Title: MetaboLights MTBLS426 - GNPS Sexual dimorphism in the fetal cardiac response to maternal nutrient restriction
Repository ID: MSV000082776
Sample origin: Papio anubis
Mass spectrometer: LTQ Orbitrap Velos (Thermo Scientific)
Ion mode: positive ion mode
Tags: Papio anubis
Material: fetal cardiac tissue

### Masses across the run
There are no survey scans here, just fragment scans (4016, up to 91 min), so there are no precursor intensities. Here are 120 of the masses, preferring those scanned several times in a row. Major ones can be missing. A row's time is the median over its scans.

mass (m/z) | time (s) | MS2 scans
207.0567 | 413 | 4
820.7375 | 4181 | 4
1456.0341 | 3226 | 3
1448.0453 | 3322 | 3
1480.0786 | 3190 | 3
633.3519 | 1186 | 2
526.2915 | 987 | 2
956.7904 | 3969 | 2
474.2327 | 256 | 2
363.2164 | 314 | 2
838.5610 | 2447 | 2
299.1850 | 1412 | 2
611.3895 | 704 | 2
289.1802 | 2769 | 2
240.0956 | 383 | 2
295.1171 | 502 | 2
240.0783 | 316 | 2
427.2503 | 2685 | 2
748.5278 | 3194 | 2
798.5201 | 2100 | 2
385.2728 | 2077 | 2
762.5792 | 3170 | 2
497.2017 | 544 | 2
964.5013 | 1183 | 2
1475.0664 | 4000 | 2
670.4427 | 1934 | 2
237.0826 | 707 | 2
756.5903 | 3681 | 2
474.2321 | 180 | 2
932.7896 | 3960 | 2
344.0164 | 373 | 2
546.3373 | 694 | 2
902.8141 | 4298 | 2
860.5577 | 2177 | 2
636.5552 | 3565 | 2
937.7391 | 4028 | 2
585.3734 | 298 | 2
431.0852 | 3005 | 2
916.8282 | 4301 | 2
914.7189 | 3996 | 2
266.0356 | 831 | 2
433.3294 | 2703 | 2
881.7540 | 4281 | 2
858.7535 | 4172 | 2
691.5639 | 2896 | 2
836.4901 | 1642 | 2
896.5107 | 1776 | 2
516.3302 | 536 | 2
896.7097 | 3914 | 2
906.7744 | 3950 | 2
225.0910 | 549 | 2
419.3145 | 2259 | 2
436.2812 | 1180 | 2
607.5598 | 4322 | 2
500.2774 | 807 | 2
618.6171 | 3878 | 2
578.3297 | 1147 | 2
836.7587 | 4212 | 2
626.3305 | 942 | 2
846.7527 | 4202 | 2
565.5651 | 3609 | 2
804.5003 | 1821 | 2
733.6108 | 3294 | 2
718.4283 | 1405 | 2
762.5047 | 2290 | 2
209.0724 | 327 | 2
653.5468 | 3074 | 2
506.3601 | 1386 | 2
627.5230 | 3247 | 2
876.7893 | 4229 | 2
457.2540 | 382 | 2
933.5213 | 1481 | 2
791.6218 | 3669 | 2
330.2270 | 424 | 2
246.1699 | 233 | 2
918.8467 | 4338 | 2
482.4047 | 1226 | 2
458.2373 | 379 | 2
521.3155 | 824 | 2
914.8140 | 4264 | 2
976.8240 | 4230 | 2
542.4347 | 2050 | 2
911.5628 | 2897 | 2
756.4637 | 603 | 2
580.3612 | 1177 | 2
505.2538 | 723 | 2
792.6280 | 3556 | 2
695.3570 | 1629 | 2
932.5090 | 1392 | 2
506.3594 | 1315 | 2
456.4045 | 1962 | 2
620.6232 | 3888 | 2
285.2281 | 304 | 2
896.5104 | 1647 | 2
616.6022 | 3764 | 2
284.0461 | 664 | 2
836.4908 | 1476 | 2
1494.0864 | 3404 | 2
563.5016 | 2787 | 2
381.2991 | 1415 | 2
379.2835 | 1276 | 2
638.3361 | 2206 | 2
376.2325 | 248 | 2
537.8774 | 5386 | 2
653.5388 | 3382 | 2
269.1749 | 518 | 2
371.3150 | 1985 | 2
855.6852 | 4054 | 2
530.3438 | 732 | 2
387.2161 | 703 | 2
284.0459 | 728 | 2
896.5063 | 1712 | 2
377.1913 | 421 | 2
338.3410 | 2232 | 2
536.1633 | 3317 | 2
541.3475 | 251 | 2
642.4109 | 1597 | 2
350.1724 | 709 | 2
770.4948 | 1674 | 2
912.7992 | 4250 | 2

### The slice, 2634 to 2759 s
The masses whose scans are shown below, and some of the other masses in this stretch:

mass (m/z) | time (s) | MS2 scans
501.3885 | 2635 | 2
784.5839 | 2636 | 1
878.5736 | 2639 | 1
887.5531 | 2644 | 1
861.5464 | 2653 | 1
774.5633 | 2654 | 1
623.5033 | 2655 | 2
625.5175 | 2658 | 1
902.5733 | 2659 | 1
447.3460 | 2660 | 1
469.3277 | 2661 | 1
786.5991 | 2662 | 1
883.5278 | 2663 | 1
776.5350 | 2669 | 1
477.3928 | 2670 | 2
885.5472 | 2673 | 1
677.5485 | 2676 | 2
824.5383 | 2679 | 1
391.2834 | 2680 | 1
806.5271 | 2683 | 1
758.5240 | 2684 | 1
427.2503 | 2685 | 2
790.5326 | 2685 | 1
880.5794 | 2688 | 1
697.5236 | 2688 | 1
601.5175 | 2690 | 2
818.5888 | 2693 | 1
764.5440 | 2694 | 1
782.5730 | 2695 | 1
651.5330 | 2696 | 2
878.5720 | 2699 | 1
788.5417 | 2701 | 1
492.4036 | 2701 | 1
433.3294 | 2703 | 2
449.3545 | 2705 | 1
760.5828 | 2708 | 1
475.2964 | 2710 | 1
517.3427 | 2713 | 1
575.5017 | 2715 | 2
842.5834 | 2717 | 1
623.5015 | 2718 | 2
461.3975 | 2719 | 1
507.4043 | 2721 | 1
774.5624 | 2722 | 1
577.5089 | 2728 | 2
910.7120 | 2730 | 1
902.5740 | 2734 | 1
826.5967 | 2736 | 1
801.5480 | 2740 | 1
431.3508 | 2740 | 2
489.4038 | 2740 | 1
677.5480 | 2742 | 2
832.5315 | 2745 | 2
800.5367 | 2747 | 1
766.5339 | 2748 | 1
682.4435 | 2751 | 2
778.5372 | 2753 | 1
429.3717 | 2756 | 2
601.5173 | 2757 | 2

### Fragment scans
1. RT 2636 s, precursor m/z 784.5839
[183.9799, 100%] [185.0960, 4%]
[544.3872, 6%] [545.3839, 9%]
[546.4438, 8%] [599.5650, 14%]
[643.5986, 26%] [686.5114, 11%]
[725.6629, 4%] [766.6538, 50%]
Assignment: Best ion formula, uncertain: C44H83NO8P+.
Annotated peaks:
- m/z 643.5986 C43H79O3+ (CH4NO5P lost)
- m/z 686.5114 C38H73NO7P+ (C6H10O lost)

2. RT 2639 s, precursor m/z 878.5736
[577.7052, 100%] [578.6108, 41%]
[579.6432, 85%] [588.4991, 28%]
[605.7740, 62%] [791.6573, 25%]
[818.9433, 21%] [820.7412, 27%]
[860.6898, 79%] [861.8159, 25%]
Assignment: Best ion formula, uncertain: C45H85NO13P+. This ion alone may not settle the call. Some main peaks are unassigned, so the spectrum may be mixed.

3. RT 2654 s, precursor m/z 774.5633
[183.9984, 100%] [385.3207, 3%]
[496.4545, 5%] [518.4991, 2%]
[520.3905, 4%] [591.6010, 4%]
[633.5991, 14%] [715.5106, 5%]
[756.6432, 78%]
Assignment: Best ion formula, uncertain: C42H81NO9P+. A better scan would help confirm this.

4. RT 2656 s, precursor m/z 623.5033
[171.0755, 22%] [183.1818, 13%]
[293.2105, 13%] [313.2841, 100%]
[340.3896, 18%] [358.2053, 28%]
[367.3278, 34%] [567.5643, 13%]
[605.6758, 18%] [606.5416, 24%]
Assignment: Ion formula C41H67O4+; adduct and structure open. A better scan would help confirm this. Some main peaks are unassigned, so the spectrum may be mixed.

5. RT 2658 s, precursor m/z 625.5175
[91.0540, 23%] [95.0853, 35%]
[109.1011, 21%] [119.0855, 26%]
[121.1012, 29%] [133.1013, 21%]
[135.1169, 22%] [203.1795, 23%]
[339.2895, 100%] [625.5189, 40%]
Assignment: Likely formula C41H70O5 ([M+H-H2O]+, ion C41H69O4+). Likely class: Glycerolipids.
Annotated peaks:
- m/z 91.0540 C7H7+
- m/z 95.0853 C7H11+
- m/z 109.1011 C8H13+
- m/z 119.0855 C9H11+
- m/z 121.1012 C9H13+
- m/z 133.1013 C10H13+
- m/z 135.1169 C10H15+
- m/z 203.1795 C15H23+
- m/z 339.2895 C21H39O3+
- m/z 625.5189 C41H69O4+ (precursor)

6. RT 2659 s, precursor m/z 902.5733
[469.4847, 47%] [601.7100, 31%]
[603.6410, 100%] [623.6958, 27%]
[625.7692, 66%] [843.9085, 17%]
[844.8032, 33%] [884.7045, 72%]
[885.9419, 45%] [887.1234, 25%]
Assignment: Best ion formula, uncertain: C47H85NO13P+. This ion alone may not settle the call. Some main peaks are unassigned, so the spectrum may be mixed.

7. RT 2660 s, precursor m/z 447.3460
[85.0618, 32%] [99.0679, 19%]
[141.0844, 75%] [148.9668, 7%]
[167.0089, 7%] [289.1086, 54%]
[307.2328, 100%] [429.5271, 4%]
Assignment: Best ion formula, uncertain: C28H47O4+. A better scan would help confirm this. Some main peaks are unassigned, so the spectrum may be mixed.

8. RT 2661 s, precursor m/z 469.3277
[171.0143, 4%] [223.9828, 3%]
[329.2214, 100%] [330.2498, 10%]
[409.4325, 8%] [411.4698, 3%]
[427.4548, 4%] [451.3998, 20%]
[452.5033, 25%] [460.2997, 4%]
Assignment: Best ion formula, uncertain: C28H46NaO4+. This ion alone may not settle the call.

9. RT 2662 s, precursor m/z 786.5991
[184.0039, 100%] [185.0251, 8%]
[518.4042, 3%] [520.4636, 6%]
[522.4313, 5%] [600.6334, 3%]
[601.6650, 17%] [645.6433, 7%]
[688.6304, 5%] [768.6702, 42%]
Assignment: Tentatively the lipid PC 36:2 (C44H85NO8P, [M]+). A better scan would help confirm this.
Annotated peaks:
- m/z 601.6650 C43H85+ (CNO8P lost)

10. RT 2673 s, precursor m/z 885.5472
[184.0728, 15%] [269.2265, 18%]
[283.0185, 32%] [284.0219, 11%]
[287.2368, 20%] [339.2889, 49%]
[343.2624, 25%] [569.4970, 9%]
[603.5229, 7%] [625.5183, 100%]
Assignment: Probably PI 38:5, C47H81O13P, as [M+H]+. This ion alone may not settle the call.
Annotated peaks:
- m/z 269.2265 C20H29+
- m/z 287.2368 C20H31O+
- m/z 339.2889 C21H39O3+
- m/z 343.2624 C23H35O2+

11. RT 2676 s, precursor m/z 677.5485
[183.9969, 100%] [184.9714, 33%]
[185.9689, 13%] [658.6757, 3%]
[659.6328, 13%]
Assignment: Likely inorganic or metal-containing ion. A better scan would help confirm this.

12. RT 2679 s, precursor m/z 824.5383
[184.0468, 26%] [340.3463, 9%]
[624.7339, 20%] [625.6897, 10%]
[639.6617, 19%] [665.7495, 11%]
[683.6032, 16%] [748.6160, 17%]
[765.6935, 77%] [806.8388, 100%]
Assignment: Best ion formula, uncertain: C45H79NO10P+. A better scan would help confirm this. Some main peaks are unassigned, so the spectrum may be mixed.

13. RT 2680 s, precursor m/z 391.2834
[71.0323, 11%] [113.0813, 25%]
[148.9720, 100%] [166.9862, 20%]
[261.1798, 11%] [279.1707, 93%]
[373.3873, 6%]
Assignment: Best ion formula, uncertain: C24H39O4+. A better scan would help confirm this. Some main peaks are unassigned, so the spectrum may be mixed.

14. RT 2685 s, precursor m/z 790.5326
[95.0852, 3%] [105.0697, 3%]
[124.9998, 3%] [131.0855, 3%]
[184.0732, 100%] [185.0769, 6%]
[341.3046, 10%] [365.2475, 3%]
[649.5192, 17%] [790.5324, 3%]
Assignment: Formula only (level 4): ion C45H77NO8P+; adduct uncertain.
Annotated peaks:
- m/z 184.0732 C5H15NO4P+
- m/z 341.3046 C21H41O3+
- m/z 649.5192 C43H69O4+ (C2H8NO4P lost)
- m/z 790.5324 C45H77NO8P+ (precursor)

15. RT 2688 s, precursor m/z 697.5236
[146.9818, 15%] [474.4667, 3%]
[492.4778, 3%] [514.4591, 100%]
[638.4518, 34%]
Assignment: Lipid SM 32:1;O2 (C37H75N2O6P, [M+Na]+); chains and positions are not fixed.
Annotated peaks:
- m/z 146.9818 C2H5NaO4P+
- m/z 638.4518 C34H66NNaO6P+ (C3H9N lost)

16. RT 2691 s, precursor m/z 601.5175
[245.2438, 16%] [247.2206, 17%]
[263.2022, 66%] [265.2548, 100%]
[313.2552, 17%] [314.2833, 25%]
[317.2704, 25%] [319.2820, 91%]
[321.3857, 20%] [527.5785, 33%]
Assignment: Best ion formula, uncertain: C39H69O4+. A better scan would help confirm this.

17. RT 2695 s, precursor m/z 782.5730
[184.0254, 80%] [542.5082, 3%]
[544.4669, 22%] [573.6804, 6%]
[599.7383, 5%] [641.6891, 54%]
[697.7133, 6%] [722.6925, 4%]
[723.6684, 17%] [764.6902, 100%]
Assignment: Best ion formula, uncertain: C44H81NO8P+. A better scan would help confirm this. Some main peaks are unassigned, so the spectrum may be mixed.

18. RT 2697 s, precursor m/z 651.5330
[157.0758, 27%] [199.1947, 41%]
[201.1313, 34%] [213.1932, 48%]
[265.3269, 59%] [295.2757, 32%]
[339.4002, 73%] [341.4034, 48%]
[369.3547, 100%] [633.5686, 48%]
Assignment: Ion formula C43H71O4+; adduct and structure open. A better scan would help confirm this. Some main peaks are unassigned, so the spectrum may be mixed.

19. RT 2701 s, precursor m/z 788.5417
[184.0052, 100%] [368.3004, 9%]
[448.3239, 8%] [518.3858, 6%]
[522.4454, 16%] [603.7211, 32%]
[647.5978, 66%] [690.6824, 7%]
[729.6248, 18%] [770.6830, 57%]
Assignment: Best ion formula, uncertain: C42H79NO10P+. Some main peaks are unassigned, so the spectrum may be mixed.

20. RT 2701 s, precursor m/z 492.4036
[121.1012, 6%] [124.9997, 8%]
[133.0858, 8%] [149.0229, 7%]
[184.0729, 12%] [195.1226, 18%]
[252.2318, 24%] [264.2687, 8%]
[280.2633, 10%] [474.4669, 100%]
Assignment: Best ion formula, uncertain: C30H54NO4+. This spectrum alone may not be enough to confirm it.

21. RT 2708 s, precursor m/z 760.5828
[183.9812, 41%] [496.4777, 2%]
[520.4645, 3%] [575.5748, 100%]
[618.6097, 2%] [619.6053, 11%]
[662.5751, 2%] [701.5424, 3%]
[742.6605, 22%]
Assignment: Best ion formula, uncertain: C42H83NO8P+.
Annotated peaks:
- m/z 575.5748 C39H75O2+ (C3H8NO6P lost)
- m/z 619.6053 C41H79O3+ (CH4NO5P lost)

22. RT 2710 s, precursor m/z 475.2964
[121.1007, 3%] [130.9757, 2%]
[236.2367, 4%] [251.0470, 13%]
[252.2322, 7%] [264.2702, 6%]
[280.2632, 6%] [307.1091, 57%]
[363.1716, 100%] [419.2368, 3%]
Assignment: Likely formula C28H43O4P ([M+H]+, ion C28H44O4P+). Likely class: Organic phosphoric acids and derivatives.
Annotated peaks:
- m/z 251.0470 C12H12O4P+
- m/z 307.1091 C16H20O4P+ (C12H24 lost)
- m/z 363.1716 C20H28O4P+ (C8H16 lost)
Structure candidates for C28H43O4P [M+H]+, most likely first:
- bis(2,4-ditert-butylphenyl) hydrogen phosphate, CC(C)(C)c1ccc(OP(=O)(O)Oc2ccc(C(C)(C)C)cc2C(C)(C)C)c(C(C)(C)C)c1 35%
- something else 65%

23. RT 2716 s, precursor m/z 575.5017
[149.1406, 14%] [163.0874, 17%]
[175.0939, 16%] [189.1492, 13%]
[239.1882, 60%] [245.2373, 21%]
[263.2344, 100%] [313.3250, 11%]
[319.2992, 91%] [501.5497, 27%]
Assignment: Best ion formula, uncertain: C37H67O4+.

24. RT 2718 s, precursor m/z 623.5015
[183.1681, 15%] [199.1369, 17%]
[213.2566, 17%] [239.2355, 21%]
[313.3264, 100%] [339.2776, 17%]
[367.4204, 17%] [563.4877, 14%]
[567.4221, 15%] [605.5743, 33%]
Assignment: Ion formula C41H67O4+; adduct and structure open. A better scan would help confirm this. Some main peaks are unassigned, so the spectrum may be mixed.

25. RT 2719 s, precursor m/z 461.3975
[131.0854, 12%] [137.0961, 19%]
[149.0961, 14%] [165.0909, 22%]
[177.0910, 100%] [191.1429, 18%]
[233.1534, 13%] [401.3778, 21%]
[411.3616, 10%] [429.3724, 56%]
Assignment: Likely formula C30H52O3 ([M+H]+, ion C30H53O3+). Likely class: Prenol lipids.
Annotated peaks:
- m/z 131.0854 C10H11+
- m/z 137.0961 C9H13O+
- m/z 149.0961 C10H13O+
- m/z 165.0909 C10H13O2+
- m/z 177.0910 C11H13O2+
- m/z 191.1429 C13H19O+
- m/z 233.1534 C15H21O2+
- m/z 401.3778 C28H49O+ (C2H4O2 lost)
- m/z 411.3616 C29H47O+
- m/z 429.3724 C29H49O2+ (CH4O lost)
Structure candidates for C30H52O3 [M+H]+, most likely first:
- COC12OC(C)(CCCC(C)CCCC(C)CCCC(C)C)CCC1=C(C)C(=O)C(C)=C2C 14%
- COC(C)(CCCC(C)CCCC(C)CCCC(C)C)CCC1=C(C)C(=O)C(C)=C(C)C1=O 8%
- C=C1C(C)=C(C)C2(C(C)=O)OC(C)(CCCC(C)CCCC(C)CCCC(C)C)CCC12O 3%
- COCc1c(C)c2c(c(C)c1O)CCC(C)(CCCC(C)CCCC(C)CCCC(C)C)O2 3%
- something else 72%

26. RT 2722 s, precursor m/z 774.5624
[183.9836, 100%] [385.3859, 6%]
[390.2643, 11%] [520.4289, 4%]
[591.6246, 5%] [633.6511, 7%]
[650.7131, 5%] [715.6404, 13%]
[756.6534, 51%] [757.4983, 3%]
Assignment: Best ion formula, uncertain: C42H81NO9P+.

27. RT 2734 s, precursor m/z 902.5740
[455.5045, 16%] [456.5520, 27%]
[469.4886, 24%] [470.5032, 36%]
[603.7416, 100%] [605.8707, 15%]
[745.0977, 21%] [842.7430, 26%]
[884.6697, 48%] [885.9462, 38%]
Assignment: Best ion formula, uncertain: C47H85NO13P+. This ion alone may not settle the call. Some main peaks are unassigned, so the spectrum may be mixed.

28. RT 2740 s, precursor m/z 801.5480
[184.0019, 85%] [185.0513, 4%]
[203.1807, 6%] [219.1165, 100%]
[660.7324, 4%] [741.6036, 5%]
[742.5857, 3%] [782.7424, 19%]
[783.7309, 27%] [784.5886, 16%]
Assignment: Best ion formula, uncertain: C48H73N4O6+. This ion alone may not settle the call.
Annotated peaks:
- m/z 219.1165 C17H15+

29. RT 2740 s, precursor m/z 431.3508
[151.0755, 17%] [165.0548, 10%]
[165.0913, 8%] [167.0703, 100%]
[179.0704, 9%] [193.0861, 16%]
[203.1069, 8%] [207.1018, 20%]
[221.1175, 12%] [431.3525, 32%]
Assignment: Ion formula C28H47O3+; adduct and structure open.
Annotated peaks:
- m/z 151.0755 C9H11O2+
- m/z 165.0548 C9H9O3+
- m/z 165.0913 C10H13O2+
- m/z 167.0703 C9H11O3+
- m/z 179.0704 C10H11O3+
- m/z 193.0861 C11H13O3+
- m/z 203.1069 C13H15O2+
- m/z 207.1018 C12H15O3+
- m/z 221.1175 C13H17O3+
- m/z 431.3525 C28H47O3+ (precursor)

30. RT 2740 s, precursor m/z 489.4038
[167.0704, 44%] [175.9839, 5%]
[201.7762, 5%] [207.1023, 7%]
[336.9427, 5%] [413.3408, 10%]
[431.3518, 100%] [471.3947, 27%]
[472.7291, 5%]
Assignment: Level 4: C30H52N2O3 | [M+H]+.
Annotated peaks:
- m/z 167.0704 C9H11O3+
- m/z 207.1023 C12H15O3+
- m/z 413.3408 C28H45O2+ (C2H8N2O lost)
- m/z 431.3518 C28H47O3+ (C2H6N2 lost)
- m/z 471.3947 C30H51N2O2+ (H2O lost)

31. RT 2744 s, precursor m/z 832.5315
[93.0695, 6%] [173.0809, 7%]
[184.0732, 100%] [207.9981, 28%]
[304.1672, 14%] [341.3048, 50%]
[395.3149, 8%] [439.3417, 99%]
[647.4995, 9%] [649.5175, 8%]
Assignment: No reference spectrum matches. No confident formula. Low-mass fragments fit 93.0695 C7H9+.

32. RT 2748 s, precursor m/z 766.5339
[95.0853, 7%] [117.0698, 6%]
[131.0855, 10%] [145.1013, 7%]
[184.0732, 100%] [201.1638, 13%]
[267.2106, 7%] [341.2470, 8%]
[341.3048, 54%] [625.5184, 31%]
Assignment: Ion formula C43H77NO8P+; adduct and structure open. Likely class: Glycerophospholipids.
Annotated peaks:
- m/z 95.0853 C7H11+
- m/z 117.0698 C9H9+
- m/z 131.0855 C10H11+
- m/z 145.1013 C11H13+
- m/z 184.0732 C5H15NO4P+
- m/z 201.1638 C15H21+
- m/z 267.2106 C20H27+
- m/z 341.3048 C21H41O3+
- m/z 625.5184 C41H69O4+ (C2H8NO4P lost)

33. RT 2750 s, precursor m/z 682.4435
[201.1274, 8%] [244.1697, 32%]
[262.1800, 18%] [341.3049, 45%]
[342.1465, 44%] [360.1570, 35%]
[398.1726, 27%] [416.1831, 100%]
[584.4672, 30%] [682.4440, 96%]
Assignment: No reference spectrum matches. Ranked ion formulas (unconfirmed): C37H65NO8P+, score 0.77. Top candidate: [M+H]+ of C37H64NO8P. Under C37H65NO8P+: fragment formulas: 584.4672 C37H62NO4+, 416.1831 C19H31NO7P+, 398.1726 C19H29NO6P+, 342.1465 C16H25NO5P+, 341.3049 C21H41O3+, 262.1800 C16H24NO2+, 244.1697 C16H22NO+, 201.1274 C14H17O+. Precursor loses H3PO4 to 584.4672.

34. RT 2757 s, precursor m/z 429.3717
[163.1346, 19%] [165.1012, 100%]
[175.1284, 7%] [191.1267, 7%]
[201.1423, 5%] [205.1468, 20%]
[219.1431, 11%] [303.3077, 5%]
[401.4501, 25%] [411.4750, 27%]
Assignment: Ion formula C29H49O2+; adduct and structure open. A better scan would help confirm this. Some main peaks are unassigned, so the spectrum may be mixed.

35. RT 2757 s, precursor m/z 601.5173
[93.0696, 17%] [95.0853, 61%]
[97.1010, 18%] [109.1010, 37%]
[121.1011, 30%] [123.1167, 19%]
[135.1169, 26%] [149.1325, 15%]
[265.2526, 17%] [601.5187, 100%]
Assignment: Likely formula C39H70O5 ([M+H-H2O]+, ion C39H69O4+).
Annotated peaks:
- m/z 93.0696 C7H9+
- m/z 95.0853 C7H11+
- m/z 97.1010 C7H13+
- m/z 109.1010 C8H13+
- m/z 121.1011 C9H13+
- m/z 123.1167 C9H15+
- m/z 135.1169 C10H15+
- m/z 149.1325 C11H17+
- m/z 265.2526 C18H33O+
- m/z 601.5187 C39H69O4+ (precursor)

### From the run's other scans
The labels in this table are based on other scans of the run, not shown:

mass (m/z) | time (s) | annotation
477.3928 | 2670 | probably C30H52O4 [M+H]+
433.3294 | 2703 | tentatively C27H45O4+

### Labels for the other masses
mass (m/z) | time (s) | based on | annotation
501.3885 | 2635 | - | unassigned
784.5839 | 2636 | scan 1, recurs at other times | tentatively C44H83NO8P+ (perhaps background, or a peak's tail)
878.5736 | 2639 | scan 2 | tentatively C45H85NO13P+ (the spectrum may be mixed)
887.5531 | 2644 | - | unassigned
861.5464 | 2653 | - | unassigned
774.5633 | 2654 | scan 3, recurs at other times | tentatively C42H81NO9P+ (perhaps background, or a peak's tail)
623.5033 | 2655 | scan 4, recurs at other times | probably C41H67O4+ (the spectrum may be mixed) (perhaps background, or a peak's tail)
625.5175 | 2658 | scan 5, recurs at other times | probably C41H70O5 [M+H-H2O]+ (perhaps background, or a peak's tail)
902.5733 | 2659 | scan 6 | tentatively C47H85NO13P+ (the spectrum may be mixed)
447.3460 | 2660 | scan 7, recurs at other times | tentatively C28H47O4+ (the spectrum may be mixed) (perhaps background, or a peak's tail)
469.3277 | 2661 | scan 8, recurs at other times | tentatively C28H46NaO4+ (perhaps background, or a peak's tail)
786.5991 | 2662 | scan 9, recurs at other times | tentatively PC 36:2, C44H85NO8P [M]+ (perhaps background, or a peak's tail)
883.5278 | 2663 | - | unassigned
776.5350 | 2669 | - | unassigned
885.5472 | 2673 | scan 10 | likely PI 38:5, C47H81O13P [M+H]+
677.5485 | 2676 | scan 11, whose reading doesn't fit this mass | unassigned
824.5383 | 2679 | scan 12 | tentatively C45H79NO10P+ (the spectrum may be mixed)
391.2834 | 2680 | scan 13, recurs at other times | tentatively C24H39O4+ (the spectrum may be mixed) (perhaps background, or a peak's tail)
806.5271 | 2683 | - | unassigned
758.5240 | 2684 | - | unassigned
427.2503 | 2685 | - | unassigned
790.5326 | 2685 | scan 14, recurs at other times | C45H77NO8P+ (perhaps background, or a peak's tail)
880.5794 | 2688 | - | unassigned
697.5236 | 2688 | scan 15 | SM 32:1;O2, C37H75N2O6P [M+Na]+
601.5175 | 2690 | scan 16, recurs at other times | tentatively C39H69O4+ (perhaps background, or a peak's tail)
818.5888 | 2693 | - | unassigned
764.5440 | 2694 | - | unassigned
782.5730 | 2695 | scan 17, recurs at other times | tentatively C44H81NO8P+ (the spectrum may be mixed) (perhaps background, or a peak's tail)
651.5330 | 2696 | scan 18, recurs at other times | probably C43H71O4+ (the spectrum may be mixed) (perhaps background, or a peak's tail)
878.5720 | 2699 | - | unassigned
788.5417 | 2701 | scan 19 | tentatively C42H79NO10P+ (the spectrum may be mixed)
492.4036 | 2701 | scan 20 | tentatively C30H54NO4+
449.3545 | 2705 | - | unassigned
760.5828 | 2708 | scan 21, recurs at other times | tentatively C42H83NO8P+ (perhaps background, or a peak's tail)
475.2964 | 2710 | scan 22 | probably C28H43O4P [M+H]+
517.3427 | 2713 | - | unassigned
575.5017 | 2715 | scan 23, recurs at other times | tentatively C37H67O4+ (perhaps background, or a peak's tail)
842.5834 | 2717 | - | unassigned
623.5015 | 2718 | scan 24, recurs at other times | probably C41H67O4+ (the spectrum may be mixed) (perhaps background, or a peak's tail)
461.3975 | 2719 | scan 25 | probably C30H52O3 [M+H]+
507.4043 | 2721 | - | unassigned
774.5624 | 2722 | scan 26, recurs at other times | tentatively C42H81NO9P+ (perhaps background, or a peak's tail)
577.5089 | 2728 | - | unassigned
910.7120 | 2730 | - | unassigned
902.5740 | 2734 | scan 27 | tentatively C47H85NO13P+ (the spectrum may be mixed)
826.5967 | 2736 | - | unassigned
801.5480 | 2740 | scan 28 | tentatively C48H73N4O6+
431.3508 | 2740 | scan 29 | C28H47O3+
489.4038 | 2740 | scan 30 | probably C30H52N2O3 [M+H]+
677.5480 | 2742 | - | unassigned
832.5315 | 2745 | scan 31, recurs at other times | unassigned (perhaps background, or a peak's tail)
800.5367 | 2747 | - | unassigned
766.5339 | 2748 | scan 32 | C43H77NO8P+
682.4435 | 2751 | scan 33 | unassigned
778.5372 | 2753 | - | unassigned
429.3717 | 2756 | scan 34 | probably C29H49O2+ (the spectrum may be mixed)
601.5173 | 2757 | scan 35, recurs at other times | probably C39H70O5 [M+H-H2O]+ (perhaps background, or a peak's tail)